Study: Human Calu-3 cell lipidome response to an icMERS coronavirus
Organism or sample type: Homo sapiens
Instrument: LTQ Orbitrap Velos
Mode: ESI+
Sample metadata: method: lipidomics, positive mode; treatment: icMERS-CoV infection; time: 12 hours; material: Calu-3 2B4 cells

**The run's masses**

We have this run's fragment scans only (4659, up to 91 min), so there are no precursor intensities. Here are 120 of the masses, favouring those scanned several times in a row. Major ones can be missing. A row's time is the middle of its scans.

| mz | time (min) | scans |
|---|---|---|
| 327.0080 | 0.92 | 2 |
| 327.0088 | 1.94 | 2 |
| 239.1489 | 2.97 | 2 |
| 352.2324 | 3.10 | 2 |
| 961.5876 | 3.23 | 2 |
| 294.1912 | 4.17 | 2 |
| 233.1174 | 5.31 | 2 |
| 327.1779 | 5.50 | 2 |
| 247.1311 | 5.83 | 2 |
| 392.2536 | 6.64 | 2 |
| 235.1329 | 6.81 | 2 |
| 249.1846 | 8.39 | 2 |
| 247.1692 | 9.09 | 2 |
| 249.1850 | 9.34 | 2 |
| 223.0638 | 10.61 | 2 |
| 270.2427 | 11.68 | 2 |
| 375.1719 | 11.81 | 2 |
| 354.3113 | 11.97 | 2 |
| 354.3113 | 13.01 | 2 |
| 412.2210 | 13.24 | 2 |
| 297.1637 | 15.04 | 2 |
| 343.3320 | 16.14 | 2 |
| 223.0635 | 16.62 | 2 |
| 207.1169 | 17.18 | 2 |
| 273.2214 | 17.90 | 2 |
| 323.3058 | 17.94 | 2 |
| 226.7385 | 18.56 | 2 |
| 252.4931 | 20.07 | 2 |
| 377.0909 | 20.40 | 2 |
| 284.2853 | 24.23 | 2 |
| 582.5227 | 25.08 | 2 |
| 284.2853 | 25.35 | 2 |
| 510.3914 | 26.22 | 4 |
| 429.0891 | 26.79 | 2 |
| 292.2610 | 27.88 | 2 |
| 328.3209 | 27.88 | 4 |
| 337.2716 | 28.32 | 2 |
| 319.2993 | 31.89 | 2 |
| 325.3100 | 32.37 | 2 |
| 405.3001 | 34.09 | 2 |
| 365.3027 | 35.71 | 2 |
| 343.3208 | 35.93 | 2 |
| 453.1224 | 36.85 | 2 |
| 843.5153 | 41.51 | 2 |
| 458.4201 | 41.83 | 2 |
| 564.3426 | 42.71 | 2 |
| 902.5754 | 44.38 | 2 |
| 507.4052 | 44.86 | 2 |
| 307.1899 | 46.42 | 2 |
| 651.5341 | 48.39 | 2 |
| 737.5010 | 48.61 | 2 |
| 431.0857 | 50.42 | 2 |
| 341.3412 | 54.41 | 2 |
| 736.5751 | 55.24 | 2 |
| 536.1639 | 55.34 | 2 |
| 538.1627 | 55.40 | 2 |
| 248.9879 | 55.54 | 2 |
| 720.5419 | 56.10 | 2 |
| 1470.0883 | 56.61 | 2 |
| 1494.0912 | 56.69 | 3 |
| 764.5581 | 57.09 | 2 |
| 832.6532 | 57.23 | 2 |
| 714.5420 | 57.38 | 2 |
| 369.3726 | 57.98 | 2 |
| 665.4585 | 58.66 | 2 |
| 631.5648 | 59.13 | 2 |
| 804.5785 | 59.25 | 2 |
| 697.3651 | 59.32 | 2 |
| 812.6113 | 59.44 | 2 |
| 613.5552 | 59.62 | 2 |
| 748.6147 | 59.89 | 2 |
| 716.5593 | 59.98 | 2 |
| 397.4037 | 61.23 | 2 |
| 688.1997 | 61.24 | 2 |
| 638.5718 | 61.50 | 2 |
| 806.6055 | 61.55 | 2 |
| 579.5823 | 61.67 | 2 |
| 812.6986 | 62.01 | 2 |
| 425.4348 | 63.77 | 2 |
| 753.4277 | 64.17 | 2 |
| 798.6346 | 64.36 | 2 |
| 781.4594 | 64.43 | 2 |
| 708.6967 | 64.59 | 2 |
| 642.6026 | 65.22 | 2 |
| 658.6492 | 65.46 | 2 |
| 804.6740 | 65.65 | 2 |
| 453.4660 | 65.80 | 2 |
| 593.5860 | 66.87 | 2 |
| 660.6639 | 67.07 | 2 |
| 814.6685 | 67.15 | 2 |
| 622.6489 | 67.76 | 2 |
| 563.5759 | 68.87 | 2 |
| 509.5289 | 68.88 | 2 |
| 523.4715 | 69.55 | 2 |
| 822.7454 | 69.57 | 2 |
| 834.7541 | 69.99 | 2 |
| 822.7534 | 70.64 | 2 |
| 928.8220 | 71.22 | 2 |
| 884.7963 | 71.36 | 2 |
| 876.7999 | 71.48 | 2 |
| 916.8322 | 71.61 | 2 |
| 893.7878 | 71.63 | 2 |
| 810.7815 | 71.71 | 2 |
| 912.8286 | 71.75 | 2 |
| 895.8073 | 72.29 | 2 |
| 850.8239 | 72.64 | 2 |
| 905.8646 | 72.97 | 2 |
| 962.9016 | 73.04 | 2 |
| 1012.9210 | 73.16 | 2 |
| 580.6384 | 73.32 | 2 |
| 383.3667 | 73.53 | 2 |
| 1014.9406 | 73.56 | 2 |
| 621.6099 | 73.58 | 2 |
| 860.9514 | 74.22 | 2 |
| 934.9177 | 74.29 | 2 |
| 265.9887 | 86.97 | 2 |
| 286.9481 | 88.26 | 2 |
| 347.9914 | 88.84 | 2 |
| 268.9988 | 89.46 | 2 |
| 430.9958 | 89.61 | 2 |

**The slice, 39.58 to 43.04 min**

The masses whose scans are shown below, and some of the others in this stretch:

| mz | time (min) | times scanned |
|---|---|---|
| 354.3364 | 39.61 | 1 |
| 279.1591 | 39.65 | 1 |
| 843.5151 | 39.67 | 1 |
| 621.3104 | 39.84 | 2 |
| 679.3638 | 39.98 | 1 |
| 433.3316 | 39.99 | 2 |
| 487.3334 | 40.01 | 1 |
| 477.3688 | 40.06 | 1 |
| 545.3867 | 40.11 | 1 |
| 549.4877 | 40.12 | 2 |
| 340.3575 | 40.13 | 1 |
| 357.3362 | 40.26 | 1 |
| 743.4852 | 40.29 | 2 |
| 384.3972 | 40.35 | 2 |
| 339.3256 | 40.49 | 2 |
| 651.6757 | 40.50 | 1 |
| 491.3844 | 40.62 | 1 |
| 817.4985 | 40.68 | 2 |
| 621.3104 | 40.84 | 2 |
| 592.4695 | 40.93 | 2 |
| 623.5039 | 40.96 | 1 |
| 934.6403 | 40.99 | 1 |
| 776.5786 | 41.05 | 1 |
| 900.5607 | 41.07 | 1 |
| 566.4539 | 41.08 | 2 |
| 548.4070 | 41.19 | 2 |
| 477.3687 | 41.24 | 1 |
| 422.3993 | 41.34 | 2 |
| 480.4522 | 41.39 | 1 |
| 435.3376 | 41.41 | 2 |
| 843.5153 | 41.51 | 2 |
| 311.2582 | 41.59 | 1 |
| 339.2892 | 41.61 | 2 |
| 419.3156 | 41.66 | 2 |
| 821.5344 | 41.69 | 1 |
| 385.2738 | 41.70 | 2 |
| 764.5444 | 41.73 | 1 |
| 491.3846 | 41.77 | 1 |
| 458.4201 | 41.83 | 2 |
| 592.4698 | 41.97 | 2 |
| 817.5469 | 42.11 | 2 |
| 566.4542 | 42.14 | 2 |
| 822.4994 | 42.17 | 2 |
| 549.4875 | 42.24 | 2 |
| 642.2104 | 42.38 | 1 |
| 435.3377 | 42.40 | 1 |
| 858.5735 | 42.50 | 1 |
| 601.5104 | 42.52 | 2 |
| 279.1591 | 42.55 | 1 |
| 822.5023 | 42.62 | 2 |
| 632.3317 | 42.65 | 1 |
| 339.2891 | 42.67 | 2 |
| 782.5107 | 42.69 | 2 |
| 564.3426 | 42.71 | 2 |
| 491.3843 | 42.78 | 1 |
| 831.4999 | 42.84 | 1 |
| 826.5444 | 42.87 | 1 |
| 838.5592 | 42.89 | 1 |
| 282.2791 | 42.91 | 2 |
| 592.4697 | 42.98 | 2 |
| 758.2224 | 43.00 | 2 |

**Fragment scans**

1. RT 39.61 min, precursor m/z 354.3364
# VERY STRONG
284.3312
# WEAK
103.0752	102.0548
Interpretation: Likely formula C22H43NO2 ([M+H]+, ion C22H44NO2+).
Annotated peaks:
103.0752: C5H11O2+
284.3312: C19H42N+ loss of C3H2O2

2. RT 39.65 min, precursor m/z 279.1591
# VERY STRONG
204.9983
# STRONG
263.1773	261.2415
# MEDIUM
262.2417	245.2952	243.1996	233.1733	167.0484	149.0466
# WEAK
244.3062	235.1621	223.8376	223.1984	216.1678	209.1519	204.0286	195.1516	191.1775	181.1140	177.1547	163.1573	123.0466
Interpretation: Composition C16H23O4+; not identified further. A better scan would help confirm this. Some main peaks are unassigned, so the spectrum may be mixed.

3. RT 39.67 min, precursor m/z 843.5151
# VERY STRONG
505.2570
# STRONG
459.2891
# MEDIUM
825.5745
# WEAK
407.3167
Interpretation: Likely formula C46H77O10P ([M+Na]+, ion C46H77NaO10P+). Class: Glycerophospholipids. A better scan would help confirm this.
Annotated peaks:
407.3167: C25H43O4+

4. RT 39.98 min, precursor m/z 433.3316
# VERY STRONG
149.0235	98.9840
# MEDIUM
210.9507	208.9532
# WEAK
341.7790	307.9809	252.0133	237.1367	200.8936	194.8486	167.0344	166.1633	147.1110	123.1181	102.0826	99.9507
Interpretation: Ion formula probably C27H45O4+.

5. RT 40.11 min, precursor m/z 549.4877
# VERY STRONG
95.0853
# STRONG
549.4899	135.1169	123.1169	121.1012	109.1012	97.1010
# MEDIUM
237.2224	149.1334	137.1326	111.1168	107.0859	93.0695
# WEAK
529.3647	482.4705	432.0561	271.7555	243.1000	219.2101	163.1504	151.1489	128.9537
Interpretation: Likely formula C35H66O5 ([M+H-H2O]+, ion C35H65O4+). Class: Glycerolipids.
Annotated peaks:
93.0695: C7H9+
95.0853: C7H11+
97.1010: C7H13+
107.0859: C8H11+
109.1012: C8H13+
111.1168: C8H15+
121.1012: C9H13+
123.1169: C9H15+
135.1169: C10H15+
137.1326: C10H17+
149.1334: C11H17+
151.1489: C11H19+
219.2101: C16H27+
237.2224: C16H29O+
549.4899: C35H65O4+ (precursor)

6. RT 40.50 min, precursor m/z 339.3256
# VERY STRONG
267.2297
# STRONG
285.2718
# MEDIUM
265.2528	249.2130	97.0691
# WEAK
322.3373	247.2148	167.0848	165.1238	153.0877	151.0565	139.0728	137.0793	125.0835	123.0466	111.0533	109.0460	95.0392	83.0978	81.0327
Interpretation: Ion formula probably C22H43O2+.

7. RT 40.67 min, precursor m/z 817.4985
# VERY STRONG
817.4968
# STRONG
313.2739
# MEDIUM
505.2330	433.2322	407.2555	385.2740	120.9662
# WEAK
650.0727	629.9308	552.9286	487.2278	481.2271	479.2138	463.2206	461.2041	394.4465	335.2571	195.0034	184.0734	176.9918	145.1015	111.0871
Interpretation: Ion formula probably C44H75NaO10P+.
Annotated peaks:
176.9918: C3H7NaO5P+
195.0034: C3H9NaO6P+
313.2739: C19H37O3+
385.2740: C25H37O3+
433.2322: C19H39NaO7P+
463.2206: C23H37NaO6P+
817.4968: C44H75NaO10P+ (precursor)

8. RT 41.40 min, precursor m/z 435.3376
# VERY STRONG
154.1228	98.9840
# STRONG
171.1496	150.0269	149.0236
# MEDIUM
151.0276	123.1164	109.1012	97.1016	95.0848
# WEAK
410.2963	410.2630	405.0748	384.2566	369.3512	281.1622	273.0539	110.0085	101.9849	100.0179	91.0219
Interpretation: Small ions: 171.1496 C9H19N2O+, 154.1228 C9H16NO+, 123.1164 C9H15+, 109.1012 C8H13+, 97.1016 C7H13+.

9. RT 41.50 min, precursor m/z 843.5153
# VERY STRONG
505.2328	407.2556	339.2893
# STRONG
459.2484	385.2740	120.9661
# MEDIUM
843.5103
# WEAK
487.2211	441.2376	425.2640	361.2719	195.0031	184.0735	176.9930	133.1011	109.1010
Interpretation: Ion formula probably C46H77NaO10P+.
Annotated peaks:
195.0031: C3H9NaO6P+
339.2893: C21H39O3+
361.2719: C21H38NaO3+
385.2740: C25H37O3+
459.2484: C21H41NaO7P+
487.2211: C25H37NaO6P+
505.2328: C25H39NaO7P+
843.5103: C46H77NaO10P+ (precursor)

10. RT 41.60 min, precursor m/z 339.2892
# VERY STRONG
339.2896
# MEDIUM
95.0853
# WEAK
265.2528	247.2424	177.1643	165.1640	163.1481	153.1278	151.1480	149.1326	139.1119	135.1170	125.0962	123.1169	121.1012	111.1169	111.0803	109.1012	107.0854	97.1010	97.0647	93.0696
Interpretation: Likely formula C21H40O4 ([M+H-H2O]+, ion C21H39O3+).
Annotated peaks:
93.0696: C7H9+
95.0853: C7H11+
97.0647: C6H9O+
97.1010: C7H13+
107.0854: C8H11+
109.1012: C8H13+
111.0803: C7H11O+
111.1169: C8H15+
121.1012: C9H13+
123.1169: C9H15+
125.0962: C8H13O+
135.1170: C10H15+
139.1119: C9H15O+
149.1326: C11H17+ loss of C10H22O3
151.1480: C11H19+ loss of C10H20O3
153.1278: C10H17O+ loss of C11H22O2
163.1481: C12H19+ loss of C9H20O3
165.1640: C12H21+ loss of C9H18O3
177.1643: C13H21+ loss of C8H18O3
247.2424: C18H31+ loss of C3H8O3
265.2528: C18H33O+ loss of C3H6O2
339.2896: C21H39O3+ (precursor)

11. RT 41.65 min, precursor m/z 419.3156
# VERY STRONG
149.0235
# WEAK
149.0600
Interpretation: Likely formula C26H42O4 ([M+H]+, ion C26H43O4+). Class: Benzene and substituted derivatives.
Annotated peaks:
149.0235: C8H5O3+
149.0600: C9H9O2+

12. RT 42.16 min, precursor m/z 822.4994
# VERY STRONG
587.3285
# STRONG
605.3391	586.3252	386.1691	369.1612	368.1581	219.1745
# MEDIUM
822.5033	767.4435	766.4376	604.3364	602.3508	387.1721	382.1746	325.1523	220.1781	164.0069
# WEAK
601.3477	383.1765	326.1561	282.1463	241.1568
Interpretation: Ion formula probably C44H72NO13+. A better scan would help confirm this.
Annotated peaks:
219.1745: C15H23O+
325.1523: C16H23NO6+•
586.3252: C29H48NO11+
587.3285: C29H49NO11+•
605.3391: C29H51NO12+•
766.4376: C40H64NO13+ loss of C4H8
767.4435: C40H65NO13+•
822.5033: C44H72NO13+ (precursor)

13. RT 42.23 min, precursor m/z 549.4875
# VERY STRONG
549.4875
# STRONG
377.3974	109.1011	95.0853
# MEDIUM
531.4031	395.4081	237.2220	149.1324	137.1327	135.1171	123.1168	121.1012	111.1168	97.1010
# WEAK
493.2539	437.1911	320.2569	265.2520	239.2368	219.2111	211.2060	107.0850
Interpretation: Likely formula C35H66O5 ([M+H-H2O]+, ion C35H65O4+). Class: Glycerolipids.
Annotated peaks:
95.0853: C7H11+
97.1010: C7H13+
107.0850: C8H11+
109.1011: C8H13+
111.1168: C8H15+
121.1012: C9H13+
123.1168: C9H15+
135.1171: C10H15+
137.1327: C10H17+
149.1324: C11H17+
211.2060: C14H27O+
219.2111: C16H27+
237.2220: C16H29O+
239.2368: C16H31O+
265.2520: C18H33O+
549.4875: C35H65O4+ (precursor)

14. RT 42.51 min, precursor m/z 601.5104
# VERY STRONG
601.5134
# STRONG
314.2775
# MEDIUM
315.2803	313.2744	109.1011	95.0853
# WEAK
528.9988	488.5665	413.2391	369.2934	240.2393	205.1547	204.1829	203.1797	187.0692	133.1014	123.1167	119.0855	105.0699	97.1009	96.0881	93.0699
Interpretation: Small ions: 133.1014 C10H13+, 123.1167 C9H15+, 119.0855 C9H11+, 109.1011 C8H13+, 105.0699 C8H9+, 97.1009 C7H13+, 95.0853 C7H11+, 93.0699 C7H9+.

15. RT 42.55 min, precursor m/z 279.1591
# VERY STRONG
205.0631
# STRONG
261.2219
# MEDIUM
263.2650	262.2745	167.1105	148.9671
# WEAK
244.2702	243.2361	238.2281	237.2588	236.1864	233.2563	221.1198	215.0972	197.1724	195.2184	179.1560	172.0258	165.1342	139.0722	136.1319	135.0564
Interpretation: Composition C16H23O4+; not identified further. A better scan would help confirm this. Some main peaks are unassigned, so the spectrum may be mixed.

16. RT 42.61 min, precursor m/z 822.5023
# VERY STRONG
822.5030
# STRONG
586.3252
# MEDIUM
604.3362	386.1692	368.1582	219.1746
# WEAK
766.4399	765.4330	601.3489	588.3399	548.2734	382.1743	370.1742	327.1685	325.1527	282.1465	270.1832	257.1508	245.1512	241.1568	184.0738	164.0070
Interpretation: Likely formula C48H69N3O7 ([M+Na]+, ion C48H69N3NaO7+).
Annotated peaks:
164.0070: C4H3N3NaO3+
219.1746: C15H23O+
241.1568: C15H22NaO+
245.1512: C14H22NaO2+
270.1832: C16H25NNaO+
282.1465: C16H21NNaO2+
325.1527: C17H22N2NaO3+
368.1582: C18H23N3NaO4+
370.1742: C18H25N3NaO4+
382.1743: C19H25N3NaO4+
386.1692: C18H25N3NaO5+
588.3399: C33H47N3NaO5+
601.3489: C36H50NaO6+
766.4399: C44H61N3NaO7+ loss of C4H8
822.5030: C48H69N3NaO7+ (precursor)
Candidates for C48H69N3O7 [M+Na]+, with the chance of each:
CC(C)(C)c1cc(Cn2c(=O)n(Cc3cc(C(C)(C)C)c(O)c(C(C)(C)C)c3)c(=O)n(Cc3cc(C(C)(C)C)c(O)c(C(C)(C)CO)c3)c2=O)cc(C(C)(C)C)c1O (in silico): 0.07
CC(C)(C)c1cc(Cn2c(=O)n(Cc3cc(C(C)(C)C)c(O)c(C(C)(C)C)c3)c(=O)n(C(O)c3cc(C(C)(C)C)c(O)c(C(C)(C)C)c3)c2=O)cc(C(C)(C)C)c1O (in silico): 0.04
CC(C)(C)c1cc(Cn2c(=O)n(Cc3cc(C(C)(C)C)c(O)c(C(C)(C)C)c3)c(=O)n(Cc3cc(C(C)(C)C)c(O)c(C(C)(C)C)c3O)c2=O)cc(C(C)(C)C)c1O (in silico): 0.04
not listed: 0.85

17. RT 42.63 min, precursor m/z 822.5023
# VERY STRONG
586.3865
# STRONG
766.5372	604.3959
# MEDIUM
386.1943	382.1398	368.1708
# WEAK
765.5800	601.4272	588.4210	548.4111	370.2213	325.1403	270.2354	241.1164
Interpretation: Ion formula probably C44H72NO13+. A better scan would help confirm this.
Annotated peaks:
368.1708: C18H26NO7+
382.1398: C22H22O6+•
386.1943: C19H30O8+•
586.3865: C35H54O7+•
604.3959: C35H56O8+•

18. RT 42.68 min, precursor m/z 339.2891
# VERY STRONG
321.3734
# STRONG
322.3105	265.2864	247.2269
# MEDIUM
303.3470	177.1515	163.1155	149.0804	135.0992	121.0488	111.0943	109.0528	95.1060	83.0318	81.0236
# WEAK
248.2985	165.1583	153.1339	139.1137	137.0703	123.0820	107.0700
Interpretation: Composition C21H39O3+; not identified further. A better scan would help confirm this.

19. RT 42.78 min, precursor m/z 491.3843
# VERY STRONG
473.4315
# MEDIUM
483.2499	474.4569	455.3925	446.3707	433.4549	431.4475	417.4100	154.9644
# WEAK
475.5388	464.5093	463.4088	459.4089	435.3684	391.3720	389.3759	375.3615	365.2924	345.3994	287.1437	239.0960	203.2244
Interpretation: Ion formula probably C29H51N2O4+. A better scan would help confirm this. Some main peaks are unassigned, so the spectrum may be mixed.

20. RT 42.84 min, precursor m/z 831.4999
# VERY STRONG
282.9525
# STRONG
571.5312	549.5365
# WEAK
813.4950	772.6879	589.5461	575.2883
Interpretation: Composition C41H77NaO13P+; not identified further. A better scan would help confirm this.

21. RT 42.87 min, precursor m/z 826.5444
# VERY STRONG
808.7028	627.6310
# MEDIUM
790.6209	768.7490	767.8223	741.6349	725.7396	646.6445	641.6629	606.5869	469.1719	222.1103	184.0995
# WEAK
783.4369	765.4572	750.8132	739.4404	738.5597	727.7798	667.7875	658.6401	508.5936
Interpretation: Ion formula probably C41H81NO13P+. This ion alone may not settle the call. Some main peaks are unassigned, so the spectrum may be mixed.

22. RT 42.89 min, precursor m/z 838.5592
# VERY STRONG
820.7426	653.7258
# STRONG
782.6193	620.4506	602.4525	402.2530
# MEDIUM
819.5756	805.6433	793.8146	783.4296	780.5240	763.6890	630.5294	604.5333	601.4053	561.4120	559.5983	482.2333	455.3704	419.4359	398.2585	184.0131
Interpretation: Ion formula probably C46H81NO10P+. A better scan would help confirm this.

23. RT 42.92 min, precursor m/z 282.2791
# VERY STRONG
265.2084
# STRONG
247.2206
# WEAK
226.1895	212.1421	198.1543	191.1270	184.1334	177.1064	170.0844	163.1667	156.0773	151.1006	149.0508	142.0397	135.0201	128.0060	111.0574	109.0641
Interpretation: Ion formula probably C18H36NO+. A better scan would help confirm this. Some main peaks are unassigned, so the spectrum may be mixed.

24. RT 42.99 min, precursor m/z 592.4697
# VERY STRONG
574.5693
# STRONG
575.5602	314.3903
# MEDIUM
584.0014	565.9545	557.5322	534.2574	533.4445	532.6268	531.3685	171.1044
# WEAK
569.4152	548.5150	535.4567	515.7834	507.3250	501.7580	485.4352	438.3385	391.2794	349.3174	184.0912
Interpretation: Composition C32H67NO6P+; not identified further. A better scan would help confirm this. Some main peaks are unassigned, so the spectrum may be mixed.

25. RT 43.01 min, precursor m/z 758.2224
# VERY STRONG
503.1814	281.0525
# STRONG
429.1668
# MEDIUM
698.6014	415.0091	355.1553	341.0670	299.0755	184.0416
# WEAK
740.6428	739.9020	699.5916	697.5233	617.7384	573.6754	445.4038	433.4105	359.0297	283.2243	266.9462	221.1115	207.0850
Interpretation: Reads as siloxane background ion. A better scan would help confirm this.

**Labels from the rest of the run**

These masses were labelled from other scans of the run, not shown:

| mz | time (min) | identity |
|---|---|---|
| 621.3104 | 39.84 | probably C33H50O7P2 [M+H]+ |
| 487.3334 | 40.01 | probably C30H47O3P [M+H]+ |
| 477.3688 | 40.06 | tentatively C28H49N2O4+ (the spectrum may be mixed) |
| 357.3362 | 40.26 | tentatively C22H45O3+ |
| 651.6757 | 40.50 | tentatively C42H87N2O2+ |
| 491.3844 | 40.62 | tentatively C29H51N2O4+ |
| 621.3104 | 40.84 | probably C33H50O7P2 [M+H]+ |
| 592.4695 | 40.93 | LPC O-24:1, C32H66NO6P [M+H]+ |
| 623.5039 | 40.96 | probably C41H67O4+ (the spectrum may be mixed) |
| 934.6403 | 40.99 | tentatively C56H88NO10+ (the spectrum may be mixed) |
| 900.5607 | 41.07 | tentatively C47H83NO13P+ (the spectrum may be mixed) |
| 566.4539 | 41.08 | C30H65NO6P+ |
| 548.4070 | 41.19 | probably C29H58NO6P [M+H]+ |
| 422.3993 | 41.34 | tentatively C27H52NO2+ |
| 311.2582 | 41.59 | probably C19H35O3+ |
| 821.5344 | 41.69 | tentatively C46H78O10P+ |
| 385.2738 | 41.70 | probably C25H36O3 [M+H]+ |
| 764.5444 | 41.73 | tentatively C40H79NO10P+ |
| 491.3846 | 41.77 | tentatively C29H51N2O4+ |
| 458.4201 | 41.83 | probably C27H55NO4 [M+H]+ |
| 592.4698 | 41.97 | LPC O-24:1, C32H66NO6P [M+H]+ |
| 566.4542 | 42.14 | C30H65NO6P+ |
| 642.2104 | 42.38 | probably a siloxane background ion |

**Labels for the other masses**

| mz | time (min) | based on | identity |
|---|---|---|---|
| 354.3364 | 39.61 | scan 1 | probably C22H43NO2 [M+H]+ |
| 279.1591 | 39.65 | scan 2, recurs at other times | probably C16H23O4+ (the spectrum may be mixed) (perhaps background, or a peak's tail) |
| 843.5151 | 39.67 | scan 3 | probably C46H77O10P [M+Na]+ |
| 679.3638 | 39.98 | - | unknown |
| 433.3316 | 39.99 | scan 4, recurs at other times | tentatively C27H45O4+ (perhaps background, or a peak's tail) |
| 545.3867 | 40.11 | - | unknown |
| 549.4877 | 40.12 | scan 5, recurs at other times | probably C35H66O5 [M+H-H2O]+ (perhaps background, or a peak's tail) |
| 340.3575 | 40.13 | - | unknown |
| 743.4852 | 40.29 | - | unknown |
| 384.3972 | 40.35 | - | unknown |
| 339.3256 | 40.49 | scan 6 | tentatively C22H43O2+ |
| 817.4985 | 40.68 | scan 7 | tentatively C44H75NaO10P+ |
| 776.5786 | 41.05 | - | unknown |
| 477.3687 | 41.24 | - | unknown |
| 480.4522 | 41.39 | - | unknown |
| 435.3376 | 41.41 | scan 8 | unknown |
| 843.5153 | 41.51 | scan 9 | tentatively C46H77NaO10P+ |
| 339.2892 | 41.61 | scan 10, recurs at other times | probably C21H40O4 [M+H-H2O]+ (perhaps background, or a peak's tail) |
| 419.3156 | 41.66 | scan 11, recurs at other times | probably C26H42O4 [M+H]+ (perhaps background, or a peak's tail) |
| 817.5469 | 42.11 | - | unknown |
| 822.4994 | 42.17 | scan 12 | tentatively C44H72NO13+ |
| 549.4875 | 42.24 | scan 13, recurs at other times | probably C35H66O5 [M+H-H2O]+ (perhaps background, or a peak's tail) |
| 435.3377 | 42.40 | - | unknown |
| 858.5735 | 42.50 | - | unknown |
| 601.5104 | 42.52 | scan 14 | unknown |
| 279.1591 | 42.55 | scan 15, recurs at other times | probably C16H23O4+ (the spectrum may be mixed) (perhaps background, or a peak's tail) |
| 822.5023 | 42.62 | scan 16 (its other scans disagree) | probably C48H69N3O7 [M+Na]+ |
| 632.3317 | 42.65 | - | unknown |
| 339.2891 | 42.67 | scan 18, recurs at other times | probably C21H39O3+ (perhaps background, or a peak's tail) |
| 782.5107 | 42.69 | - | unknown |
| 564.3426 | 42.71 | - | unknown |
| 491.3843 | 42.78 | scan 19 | tentatively C29H51N2O4+ (the spectrum may be mixed) |
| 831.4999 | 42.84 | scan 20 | probably C41H77NaO13P+ |
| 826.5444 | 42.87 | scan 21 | tentatively C41H81NO13P+ (the spectrum may be mixed) |
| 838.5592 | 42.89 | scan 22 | tentatively C46H81NO10P+ |
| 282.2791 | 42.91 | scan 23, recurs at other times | tentatively C18H36NO+ (the spectrum may be mixed) (perhaps background, or a peak's tail) |
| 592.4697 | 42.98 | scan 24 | probably C32H67NO6P+ (the spectrum may be mixed) |
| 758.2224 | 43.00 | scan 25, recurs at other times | probably a siloxane background ion (perhaps background, or a peak's tail) |